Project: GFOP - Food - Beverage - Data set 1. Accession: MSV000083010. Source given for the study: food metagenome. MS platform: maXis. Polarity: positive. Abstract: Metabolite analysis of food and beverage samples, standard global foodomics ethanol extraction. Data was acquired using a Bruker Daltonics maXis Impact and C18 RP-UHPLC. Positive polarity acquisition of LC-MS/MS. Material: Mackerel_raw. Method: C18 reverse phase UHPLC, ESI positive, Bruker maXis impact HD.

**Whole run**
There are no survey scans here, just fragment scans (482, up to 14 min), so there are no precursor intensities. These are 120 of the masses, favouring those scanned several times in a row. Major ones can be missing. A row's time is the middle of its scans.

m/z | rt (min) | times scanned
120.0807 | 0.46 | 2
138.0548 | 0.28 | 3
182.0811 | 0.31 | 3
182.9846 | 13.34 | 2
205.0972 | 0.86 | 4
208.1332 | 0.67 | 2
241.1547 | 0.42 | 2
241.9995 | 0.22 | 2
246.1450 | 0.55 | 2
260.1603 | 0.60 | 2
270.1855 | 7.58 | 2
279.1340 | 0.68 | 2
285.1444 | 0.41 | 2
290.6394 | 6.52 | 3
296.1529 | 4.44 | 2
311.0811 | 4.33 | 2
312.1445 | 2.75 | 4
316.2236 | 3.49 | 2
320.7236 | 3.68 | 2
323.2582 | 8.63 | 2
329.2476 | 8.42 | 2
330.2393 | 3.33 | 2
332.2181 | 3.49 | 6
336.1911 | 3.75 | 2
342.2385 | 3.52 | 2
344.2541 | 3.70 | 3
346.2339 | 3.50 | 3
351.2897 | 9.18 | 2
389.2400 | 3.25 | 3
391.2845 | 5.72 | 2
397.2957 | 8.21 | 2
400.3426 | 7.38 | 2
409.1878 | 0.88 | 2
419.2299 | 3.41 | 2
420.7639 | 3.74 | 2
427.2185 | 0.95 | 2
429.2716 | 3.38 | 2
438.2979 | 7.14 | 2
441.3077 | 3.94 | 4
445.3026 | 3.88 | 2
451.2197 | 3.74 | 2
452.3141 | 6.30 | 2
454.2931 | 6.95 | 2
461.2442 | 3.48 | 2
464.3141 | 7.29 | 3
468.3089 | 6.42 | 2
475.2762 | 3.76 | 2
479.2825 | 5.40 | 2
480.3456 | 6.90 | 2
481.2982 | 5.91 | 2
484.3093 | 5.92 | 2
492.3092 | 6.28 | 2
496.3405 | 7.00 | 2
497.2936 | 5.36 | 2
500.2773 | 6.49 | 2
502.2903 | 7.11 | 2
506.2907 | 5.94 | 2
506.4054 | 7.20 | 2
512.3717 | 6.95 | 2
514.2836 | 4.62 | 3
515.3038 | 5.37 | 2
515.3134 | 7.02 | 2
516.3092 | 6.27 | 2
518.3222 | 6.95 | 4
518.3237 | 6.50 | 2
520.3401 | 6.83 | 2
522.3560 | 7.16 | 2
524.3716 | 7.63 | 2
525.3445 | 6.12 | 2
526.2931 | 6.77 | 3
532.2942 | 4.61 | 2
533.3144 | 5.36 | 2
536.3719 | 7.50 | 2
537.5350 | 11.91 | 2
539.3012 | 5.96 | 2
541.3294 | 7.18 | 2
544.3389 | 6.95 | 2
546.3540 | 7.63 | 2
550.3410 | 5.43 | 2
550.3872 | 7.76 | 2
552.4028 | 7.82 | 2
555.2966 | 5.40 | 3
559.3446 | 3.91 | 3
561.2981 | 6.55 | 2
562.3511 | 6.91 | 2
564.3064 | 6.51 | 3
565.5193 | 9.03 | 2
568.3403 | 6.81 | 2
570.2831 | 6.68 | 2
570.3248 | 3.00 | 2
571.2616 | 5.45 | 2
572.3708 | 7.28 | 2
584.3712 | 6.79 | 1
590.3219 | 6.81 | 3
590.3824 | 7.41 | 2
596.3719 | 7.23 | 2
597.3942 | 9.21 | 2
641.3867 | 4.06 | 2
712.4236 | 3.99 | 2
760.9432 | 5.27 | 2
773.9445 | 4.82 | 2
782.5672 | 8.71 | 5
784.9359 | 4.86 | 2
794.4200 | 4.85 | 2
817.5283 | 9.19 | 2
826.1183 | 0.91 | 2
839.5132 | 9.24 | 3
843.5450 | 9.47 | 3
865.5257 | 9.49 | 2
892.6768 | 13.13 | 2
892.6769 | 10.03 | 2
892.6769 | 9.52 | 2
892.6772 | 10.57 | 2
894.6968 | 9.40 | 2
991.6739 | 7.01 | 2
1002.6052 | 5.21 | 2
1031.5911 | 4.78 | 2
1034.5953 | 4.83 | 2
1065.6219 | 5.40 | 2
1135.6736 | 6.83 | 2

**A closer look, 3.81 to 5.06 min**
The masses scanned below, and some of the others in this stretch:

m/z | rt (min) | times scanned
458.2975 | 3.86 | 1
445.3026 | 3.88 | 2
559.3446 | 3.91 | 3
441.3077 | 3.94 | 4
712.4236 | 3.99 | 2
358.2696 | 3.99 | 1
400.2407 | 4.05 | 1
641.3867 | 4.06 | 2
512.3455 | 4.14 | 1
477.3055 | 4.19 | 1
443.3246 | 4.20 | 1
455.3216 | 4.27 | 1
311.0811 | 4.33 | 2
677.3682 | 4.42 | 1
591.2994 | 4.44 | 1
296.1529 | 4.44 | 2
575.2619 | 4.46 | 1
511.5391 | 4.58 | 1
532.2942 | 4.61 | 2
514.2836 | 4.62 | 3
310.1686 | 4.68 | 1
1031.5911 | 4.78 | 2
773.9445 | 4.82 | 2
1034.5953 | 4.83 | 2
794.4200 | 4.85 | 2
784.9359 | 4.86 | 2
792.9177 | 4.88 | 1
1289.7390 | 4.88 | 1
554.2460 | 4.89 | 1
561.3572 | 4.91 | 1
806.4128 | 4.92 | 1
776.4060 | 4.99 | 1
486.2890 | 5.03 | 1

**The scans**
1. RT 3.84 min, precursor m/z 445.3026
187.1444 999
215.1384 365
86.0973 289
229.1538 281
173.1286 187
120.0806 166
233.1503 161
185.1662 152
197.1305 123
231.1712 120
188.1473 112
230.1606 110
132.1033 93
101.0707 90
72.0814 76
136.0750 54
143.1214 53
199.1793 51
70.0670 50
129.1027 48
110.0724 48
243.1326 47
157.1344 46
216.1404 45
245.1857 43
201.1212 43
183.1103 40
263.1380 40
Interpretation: Likely formula C21H40N4O6 ([M+H]+, ion C21H41N4O6+). Confidence 0.93.
Annotated peaks:
- 245.1857 = C12H25N2O3+
- 233.1503 = C10H21N2O4+
- 231.1712 = C11H23N2O3+
- 229.1538 = C11H21N2O3+
- 215.1384 = C10H19N2O3+
- 187.1444 = C9H19N2O2+
- 173.1286 = C8H17N2O2+
- 157.1344 = C8H17N2O+
- 136.0750 = C8H10NO+
- 129.1027 = C6H13N2O+
- 120.0806 = C8H10N+
- 101.0707 = C4H9N2O+
- 86.0973 = C5H12N+
- 72.0814 = C4H10N+

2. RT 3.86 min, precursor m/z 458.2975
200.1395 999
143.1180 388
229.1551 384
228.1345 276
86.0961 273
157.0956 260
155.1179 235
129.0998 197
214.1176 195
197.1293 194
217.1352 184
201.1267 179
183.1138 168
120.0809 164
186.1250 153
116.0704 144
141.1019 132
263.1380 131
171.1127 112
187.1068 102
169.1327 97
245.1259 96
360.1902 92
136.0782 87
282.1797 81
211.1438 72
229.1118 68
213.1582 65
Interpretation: Tentative composition C21H40N5O6+. Confidence 0.59.
Annotated peaks:
- 229.1551 = C11H21N2O3+
- 228.1345 = C10H18N3O3+
- 214.1176 = C9H16N3O3+
- 211.1438 = C11H19N2O2+
- 201.1267 = C14H17O+
- 200.1395 = C9H18N3O2+
- 197.1293 = C10H17N2O2+
- 183.1138 = C9H15N2O2+
- 171.1127 = C8H15N2O2+
- 169.1327 = C9H17N2O+
- 155.1179 = C8H15N2O+
- 143.1180 = C7H15N2O+
- 141.1019 = C7H13N2O+
- 120.0809 = C8H10N+
- 116.0704 = C5H10NO2+
- 86.0961 = C5H12N+

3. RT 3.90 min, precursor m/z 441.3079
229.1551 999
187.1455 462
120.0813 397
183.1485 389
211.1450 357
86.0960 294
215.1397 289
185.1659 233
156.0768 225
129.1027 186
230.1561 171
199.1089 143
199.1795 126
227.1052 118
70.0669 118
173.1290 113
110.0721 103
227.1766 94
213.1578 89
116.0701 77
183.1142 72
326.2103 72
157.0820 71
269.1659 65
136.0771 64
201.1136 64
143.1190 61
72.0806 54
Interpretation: Likely formula C22H40N4O5 ([M+H]+, ion C22H41N4O5+). Confidence 0.82.
Annotated peaks:
- 229.1551 = C11H21N2O3+
- 227.1052 = C13H13N3O+•
- 215.1397 = C10H19N2O3+
- 211.1450 = C11H19N2O2+
- 201.1136 = C11H13N4+
- 199.1795 = C11H23N2O+
- 183.1485 = C10H19N2O+
- 173.1290 = C8H17N2O2+
- 156.0768 = C6H10N3O2+
- 129.1027 = C6H13N2O+
- 120.0813 = C8H10N+
- 116.0701 = C5H10NO2+
- 110.0721 = C5H8N3+
- 86.0960 = C5H12N+
- 72.0806 = C4H10N+

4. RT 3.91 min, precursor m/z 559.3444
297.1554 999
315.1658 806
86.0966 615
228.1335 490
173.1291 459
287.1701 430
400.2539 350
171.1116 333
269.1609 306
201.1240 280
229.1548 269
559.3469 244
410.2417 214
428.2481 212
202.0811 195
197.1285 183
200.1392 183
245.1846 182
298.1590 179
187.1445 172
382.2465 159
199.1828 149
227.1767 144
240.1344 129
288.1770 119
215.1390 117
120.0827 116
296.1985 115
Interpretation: Likely formula C25H46N6O8 ([M+H]+, ion C25H47N6O8+). Confidence 0.95.
Annotated peaks:
- 559.3469 = C25H47N6O8+ (precursor)
- 382.2465 = C20H34N2O5+•
- 315.1658 = C13H23N4O5+
- 269.1609 = C12H21N4O3+
- 240.1344 = C11H18N3O3+
- 229.1548 = C11H21N2O3+
- 228.1335 = C10H18N3O3+
- 215.1390 = C10H19N2O3+
- 201.1240 = C9H17N2O3+
- 200.1392 = C9H18N3O2+
- 197.1285 = C10H17N2O2+
- 187.1445 = C9H19N2O2+
- 173.1291 = C8H17N2O2+
- 86.0966 = C5H12N+

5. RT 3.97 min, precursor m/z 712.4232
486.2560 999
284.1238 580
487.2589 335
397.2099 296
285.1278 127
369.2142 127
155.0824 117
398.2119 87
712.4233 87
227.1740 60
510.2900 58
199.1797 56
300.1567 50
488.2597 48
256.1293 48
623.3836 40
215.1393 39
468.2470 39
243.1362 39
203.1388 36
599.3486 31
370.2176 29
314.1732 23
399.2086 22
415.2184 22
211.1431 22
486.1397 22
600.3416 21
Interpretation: Likely formula C33H57N7O10 ([M+H]+, ion C33H58N7O10+). Confidence 0.93. Class: Carboxylic acids and derivatives.
Annotated peaks:
- 712.4233 = C33H58N7O10+ (precursor)
- 486.2560 = C21H36N5O8+
- 397.2099 = C20H31NO7+•
- 369.2142 = C17H29N4O5+
- 300.1567 = C14H18N7O+
- 284.1238 = C12H18N3O5+
- 256.1293 = C11H18N3O4+
- 199.1797 = C11H23N2O+
- 155.0824 = C7H11N2O2+

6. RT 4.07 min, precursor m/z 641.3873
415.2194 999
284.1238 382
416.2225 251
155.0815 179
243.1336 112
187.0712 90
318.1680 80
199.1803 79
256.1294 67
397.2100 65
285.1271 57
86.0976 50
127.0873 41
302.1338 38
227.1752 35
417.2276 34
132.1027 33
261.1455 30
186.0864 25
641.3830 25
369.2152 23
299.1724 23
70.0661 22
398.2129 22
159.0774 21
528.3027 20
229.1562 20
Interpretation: Likely formula C30H52N6O9 ([M+H]+, ion C30H53N6O9+). Confidence 0.94.
Annotated peaks:
- 641.3830 = C30H53N6O9+ (precursor)
- 415.2194 = C18H31N4O7+
- 284.1238 = C12H18N3O5+
- 256.1294 = C11H18N3O4+
- 243.1336 = C11H19N2O4+
- 199.1803 = C11H23N2O+
- 187.0712 = C7H11N2O4+
- 155.0815 = C7H11N2O2+
- 127.0873 = C6H11N2O+

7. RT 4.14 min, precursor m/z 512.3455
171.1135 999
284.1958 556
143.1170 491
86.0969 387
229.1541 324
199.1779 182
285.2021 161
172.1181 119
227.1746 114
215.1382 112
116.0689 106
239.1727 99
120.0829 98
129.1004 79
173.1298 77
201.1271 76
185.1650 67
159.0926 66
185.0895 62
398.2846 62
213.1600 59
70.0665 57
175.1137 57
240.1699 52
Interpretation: Likely formula C25H45N5O6 ([M+H]+, ion C25H46N5O6+). Confidence 0.95.
Annotated peaks:
- 284.1958 = C14H26N3O3+
- 240.1699 = C12H22N3O2+
- 229.1541 = C11H21N2O3+
- 227.1746 = C12H23N2O2+
- 215.1382 = C10H19N2O3+
- 213.1600 = C11H21N2O2+
- 201.1271 = C14H17O+
- 185.1650 = C10H21N2O+
- 171.1135 = C8H15N2O2+
- 159.0926 = C10H11N2+
- 143.1170 = C7H15N2O+
- 86.0969 = C5H12N+

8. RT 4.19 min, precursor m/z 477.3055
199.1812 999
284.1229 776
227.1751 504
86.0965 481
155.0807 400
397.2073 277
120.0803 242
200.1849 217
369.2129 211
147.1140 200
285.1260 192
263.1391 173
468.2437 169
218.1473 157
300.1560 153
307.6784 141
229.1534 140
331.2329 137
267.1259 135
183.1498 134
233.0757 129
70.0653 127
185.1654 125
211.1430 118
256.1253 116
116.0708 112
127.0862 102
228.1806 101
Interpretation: Likely formula C23H42N4O5 ([M+Na]+, ion C23H42N4NaO5+). This ion alone may not settle the call. Confidence 0.74.
Annotated peaks:
- 369.2129 = C17H29N4O5+
- 331.2329 = C15H31N4O4+
- 263.1391 = C14H19N2O3+
- 256.1253 = C20H16+•
- 227.1751 = C12H23N2O2+
- 199.1812 = C11H23N2O+
- 185.1654 = C10H21N2O+
- 183.1498 = C10H19N2O+
- 155.0807 = C7H11N2O2+
- 127.0862 = C6H11N2O+
- 120.0803 = C8H10N+
- 116.0708 = C5H10NO2+
- 86.0965 = C5H12N+
- 70.0653 = C4H8N+

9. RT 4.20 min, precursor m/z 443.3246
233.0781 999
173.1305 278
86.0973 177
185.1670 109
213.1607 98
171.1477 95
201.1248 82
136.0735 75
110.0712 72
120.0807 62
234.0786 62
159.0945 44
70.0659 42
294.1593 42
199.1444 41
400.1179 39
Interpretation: Fragments with one fitting formula: 120.0807 C8H10N+, 110.0712 C5H8N3+.

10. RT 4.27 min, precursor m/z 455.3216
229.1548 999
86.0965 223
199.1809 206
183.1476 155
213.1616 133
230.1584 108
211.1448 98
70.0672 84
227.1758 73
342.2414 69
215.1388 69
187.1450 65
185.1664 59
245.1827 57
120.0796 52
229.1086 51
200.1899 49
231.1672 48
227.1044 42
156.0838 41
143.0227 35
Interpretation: Likely formula C23H42N4O5 ([M+H]+, ion C23H43N4O5+). Confidence 0.96. Class: Polypeptides.
Annotated peaks:
- 229.1548 = C11H21N2O3+
- 229.1086 = C12H13N4O+
- 227.1758 = C12H23N2O2+
- 215.1388 = C10H19N2O3+
- 211.1448 = C11H19N2O2+
- 199.1809 = C11H23N2O+
- 187.1450 = C9H19N2O2+
- 86.0965 = C5H12N+

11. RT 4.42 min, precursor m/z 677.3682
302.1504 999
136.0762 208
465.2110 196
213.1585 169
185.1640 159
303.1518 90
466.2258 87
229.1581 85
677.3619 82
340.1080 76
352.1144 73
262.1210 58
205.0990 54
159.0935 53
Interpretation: Likely formula C36H48N6O7 ([M+H]+, ion C36H49N6O7+). Confidence 0.94.
Candidates for C36H48N6O7 [M+H]+, with the chance of each:
- CCC(C)C(N)C(=O)NC(C(=O)NC(Cc1ccc(O)cc1)C(=O)N1CCCC1C(=O)NC(Cc1c[nH]c2ccccc12)C(=O)O)C(C)C: 0.20
- CCC(C)C(NC(=O)C(N)C(C)C)C(=O)NC(Cc1ccc(O)cc1)C(=O)N1CCCC1C(=O)NC(Cc1c[nH]c2ccccc12)C(=O)O (in silico): 0.13
- not listed: 0.67
Annotated peaks:
- 677.3619 = C36H49N6O7+ (precursor)
- 352.1144 = C15H18N3O7+
- 340.1080 = C21H14N3O2+
- 302.1504 = C16H20N3O3+
- 229.1581 = C16H21O+
- 185.1640 = C10H21N2O+
- 136.0762 = C8H10NO+

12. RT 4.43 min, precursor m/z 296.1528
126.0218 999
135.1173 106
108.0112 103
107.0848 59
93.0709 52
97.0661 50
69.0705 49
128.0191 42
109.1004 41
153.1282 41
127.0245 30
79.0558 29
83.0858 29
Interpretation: Likely formula C12H25NO5S ([M+H]+, ion C12H26NO5S+). Confidence 0.96. Class: Fatty Acyls.
Annotated peaks:
- 153.1282 = C10H17O+
- 135.1173 = C10H15+
- 126.0218 = C2H8NO3S+
- 109.1004 = C8H13+
- 108.0112 = C2H6NO2S+
- 107.0848 = C8H11+
- 69.0705 = C5H9+

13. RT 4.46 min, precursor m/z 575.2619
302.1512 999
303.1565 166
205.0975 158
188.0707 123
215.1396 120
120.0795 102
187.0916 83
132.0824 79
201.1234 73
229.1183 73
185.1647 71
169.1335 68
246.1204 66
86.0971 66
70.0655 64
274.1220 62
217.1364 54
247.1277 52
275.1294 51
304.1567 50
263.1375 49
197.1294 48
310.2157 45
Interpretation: Composition C30H35N6O6+; not identified further. Confidence 0.98. Class: Polypeptides.
Annotated peaks:
- 310.2157 = C21H28NO+
- 302.1512 = C18H22O4+•
- 275.1294 = C17H15N4+
- 274.1220 = C19H16NO+
- 246.1204 = C8H16N5O4+
- 229.1183 = C10H17N2O4+
- 215.1396 = C10H19N2O3+
- 205.0975 = C11H13N2O2+
- 201.1234 = C9H17N2O3+
- 197.1294 = C10H17N2O2+
- 188.0707 = C11H10NO2+
- 185.1647 = C10H21N2O+
- 169.1335 = C9H17N2O+
- 86.0971 = C5H12N+
- 70.0655 = C4H8N+

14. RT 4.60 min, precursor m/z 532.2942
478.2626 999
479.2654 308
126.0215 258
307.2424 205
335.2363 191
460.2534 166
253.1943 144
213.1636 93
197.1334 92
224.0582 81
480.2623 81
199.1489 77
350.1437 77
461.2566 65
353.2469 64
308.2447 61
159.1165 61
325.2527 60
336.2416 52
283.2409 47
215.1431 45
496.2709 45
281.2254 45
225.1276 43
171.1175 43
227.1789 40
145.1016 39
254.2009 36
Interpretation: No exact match. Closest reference: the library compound, CC(CCC(O)C(C)C(=O)NCCS(=O)(=O)O)C1CCC2C3C(O)CC4CC(O)CCC4(C)C3CC(O)C12C ([M+H]+ 574.3408), shifted by -42.0470 (-C3H6). Ion C26H46NO8S+, neutral C26H45NO8S. The formula is firmer than the structure.
Annotated peaks:
- 496.2709 = C26H42NO6S+
- 480.2623 = C22H42NO8S+
- 478.2626 = C26H40NO5S+
- 353.2469 = C24H33O2+
- 335.2363 = C24H31O+
- 307.2424 = C23H31+
- 281.2254 = C21H29+
- 253.1943 = C19H25+
- 227.1789 = C17H23+
- 225.1276 = C16H17O+
- 213.1636 = C16H21+
- 199.1489 = C15H19+
- 197.1334 = C15H17+
- 171.1175 = C13H15+
- 159.1165 = C12H15+
- 145.1016 = C11H13+
- 126.0215 = C2H8NO3S+

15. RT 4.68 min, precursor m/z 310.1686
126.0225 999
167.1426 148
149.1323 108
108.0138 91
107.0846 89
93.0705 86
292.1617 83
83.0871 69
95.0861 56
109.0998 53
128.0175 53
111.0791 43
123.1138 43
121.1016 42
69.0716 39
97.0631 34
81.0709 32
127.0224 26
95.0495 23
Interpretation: Likely formula C13H27NO5S ([M+H]+, ion C13H28NO5S+). Confidence 0.94.
Annotated peaks:
- 167.1426 = C11H19O+
- 149.1323 = C11H17+
- 126.0225 = C2H8NO3S+
- 121.1016 = C9H13+
- 107.0846 = C8H11+
- 95.0861 = C7H11+
- 93.0705 = C7H9+

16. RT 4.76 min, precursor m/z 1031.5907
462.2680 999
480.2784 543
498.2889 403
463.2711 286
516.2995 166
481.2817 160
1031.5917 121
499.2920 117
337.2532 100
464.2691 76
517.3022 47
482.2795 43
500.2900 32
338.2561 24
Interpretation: Composition C52H91N2O14S2+; not identified further. Confidence 1.00. Class: Steroids and steroid derivatives.
Annotated peaks:
- 1031.5917 = C52H91N2O14S2+ (precursor)
- 498.2889 = C26H44NO6S+
- 482.2795 = C22H44NO8S+
- 480.2784 = C26H42NO5S+
- 464.2691 = C22H42NO7S+

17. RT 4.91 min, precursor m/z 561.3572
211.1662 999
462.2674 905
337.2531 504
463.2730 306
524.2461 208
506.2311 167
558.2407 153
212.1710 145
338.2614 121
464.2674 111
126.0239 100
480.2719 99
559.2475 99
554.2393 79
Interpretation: Likely formula C28H49NO7S ([M+NH4]+, ion C28H53N2O7S+). Confidence 0.80. Class: Steroids and steroid derivatives.
Annotated peaks:
- 464.2674 = C22H42NO7S+
- 462.2674 = C26H40NO4S+
- 337.2531 = C16H37N2O3S+
- 126.0239 = C5H6N2S+•

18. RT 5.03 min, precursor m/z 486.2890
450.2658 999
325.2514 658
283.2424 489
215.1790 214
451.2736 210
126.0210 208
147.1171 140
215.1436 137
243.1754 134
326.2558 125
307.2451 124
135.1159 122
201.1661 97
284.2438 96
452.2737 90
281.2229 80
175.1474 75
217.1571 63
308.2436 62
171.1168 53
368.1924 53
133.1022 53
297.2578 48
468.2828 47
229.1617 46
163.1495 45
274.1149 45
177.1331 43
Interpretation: Level 3: C25H43NO6S | [M+H]+ | C1C(O)C2C(CCC3(C)C(C(C)CC(=O)NCCS(=O)(=O)O)CCC23)C2(C)CCC(O)CC12 or isomer.
Annotated peaks:
- 451.2736 = C25H41NO4S+•
- 450.2658 = C25H40NO4S+
- 325.2514 = C23H33O+
- 308.2436 = C15H34NO5+
- 307.2451 = C20H35S+
- 297.2578 = C22H33+
- 283.2424 = C21H31+
- 229.1617 = C13H25OS+
- 215.1790 = C16H23+
- 215.1436 = C15H19O+
- 175.1474 = C13H19+
- 147.1171 = C11H15+
- 135.1159 = C10H15+
- 126.0210 = C2H8NO3S+

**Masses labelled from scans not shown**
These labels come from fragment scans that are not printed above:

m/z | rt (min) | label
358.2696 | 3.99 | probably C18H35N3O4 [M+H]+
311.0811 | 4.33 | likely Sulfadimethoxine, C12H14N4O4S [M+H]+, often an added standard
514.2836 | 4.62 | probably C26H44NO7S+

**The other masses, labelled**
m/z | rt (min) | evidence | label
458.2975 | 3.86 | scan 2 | tentatively C21H40N5O6+
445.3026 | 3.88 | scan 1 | probably C21H40N4O6 [M+H]+
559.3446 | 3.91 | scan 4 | probably C25H46N6O8 [M+H]+
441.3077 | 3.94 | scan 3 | probably C22H40N4O5 [M+H]+
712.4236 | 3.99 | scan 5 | probably C33H57N7O10 [M+H]+
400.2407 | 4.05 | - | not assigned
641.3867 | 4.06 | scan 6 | probably C30H52N6O9 [M+H]+
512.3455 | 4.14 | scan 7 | probably C25H45N5O6 [M+H]+
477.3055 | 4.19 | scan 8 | probably C23H42N4O5 [M+Na]+
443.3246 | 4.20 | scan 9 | not assigned
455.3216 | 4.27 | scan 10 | probably C23H42N4O5 [M+H]+
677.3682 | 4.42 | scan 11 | probably C36H48N6O7 [M+H]+
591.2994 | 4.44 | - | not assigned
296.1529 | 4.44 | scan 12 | probably C12H25NO5S [M+H]+
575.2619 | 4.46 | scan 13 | C30H35N6O6+
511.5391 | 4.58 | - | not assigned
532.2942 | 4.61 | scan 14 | probably C26H45NO8S [M+H]+
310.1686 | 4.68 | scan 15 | probably C13H27NO5S [M+H]+
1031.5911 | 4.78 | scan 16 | C52H91N2O14S2+
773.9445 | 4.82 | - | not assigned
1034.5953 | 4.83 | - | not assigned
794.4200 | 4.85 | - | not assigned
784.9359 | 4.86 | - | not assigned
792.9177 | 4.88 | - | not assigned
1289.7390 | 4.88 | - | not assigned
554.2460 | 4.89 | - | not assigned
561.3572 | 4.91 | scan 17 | probably C28H49NO7S [M+NH4]+
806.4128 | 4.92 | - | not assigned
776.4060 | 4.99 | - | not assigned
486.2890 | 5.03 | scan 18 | tentatively CC(CC(=O)NCCS(=O)(=O)O)C1CCC2C3C(O)CC4CC(O)CCC4(C)C3CCC12C or an isomer, C25H43NO6S [M+H]+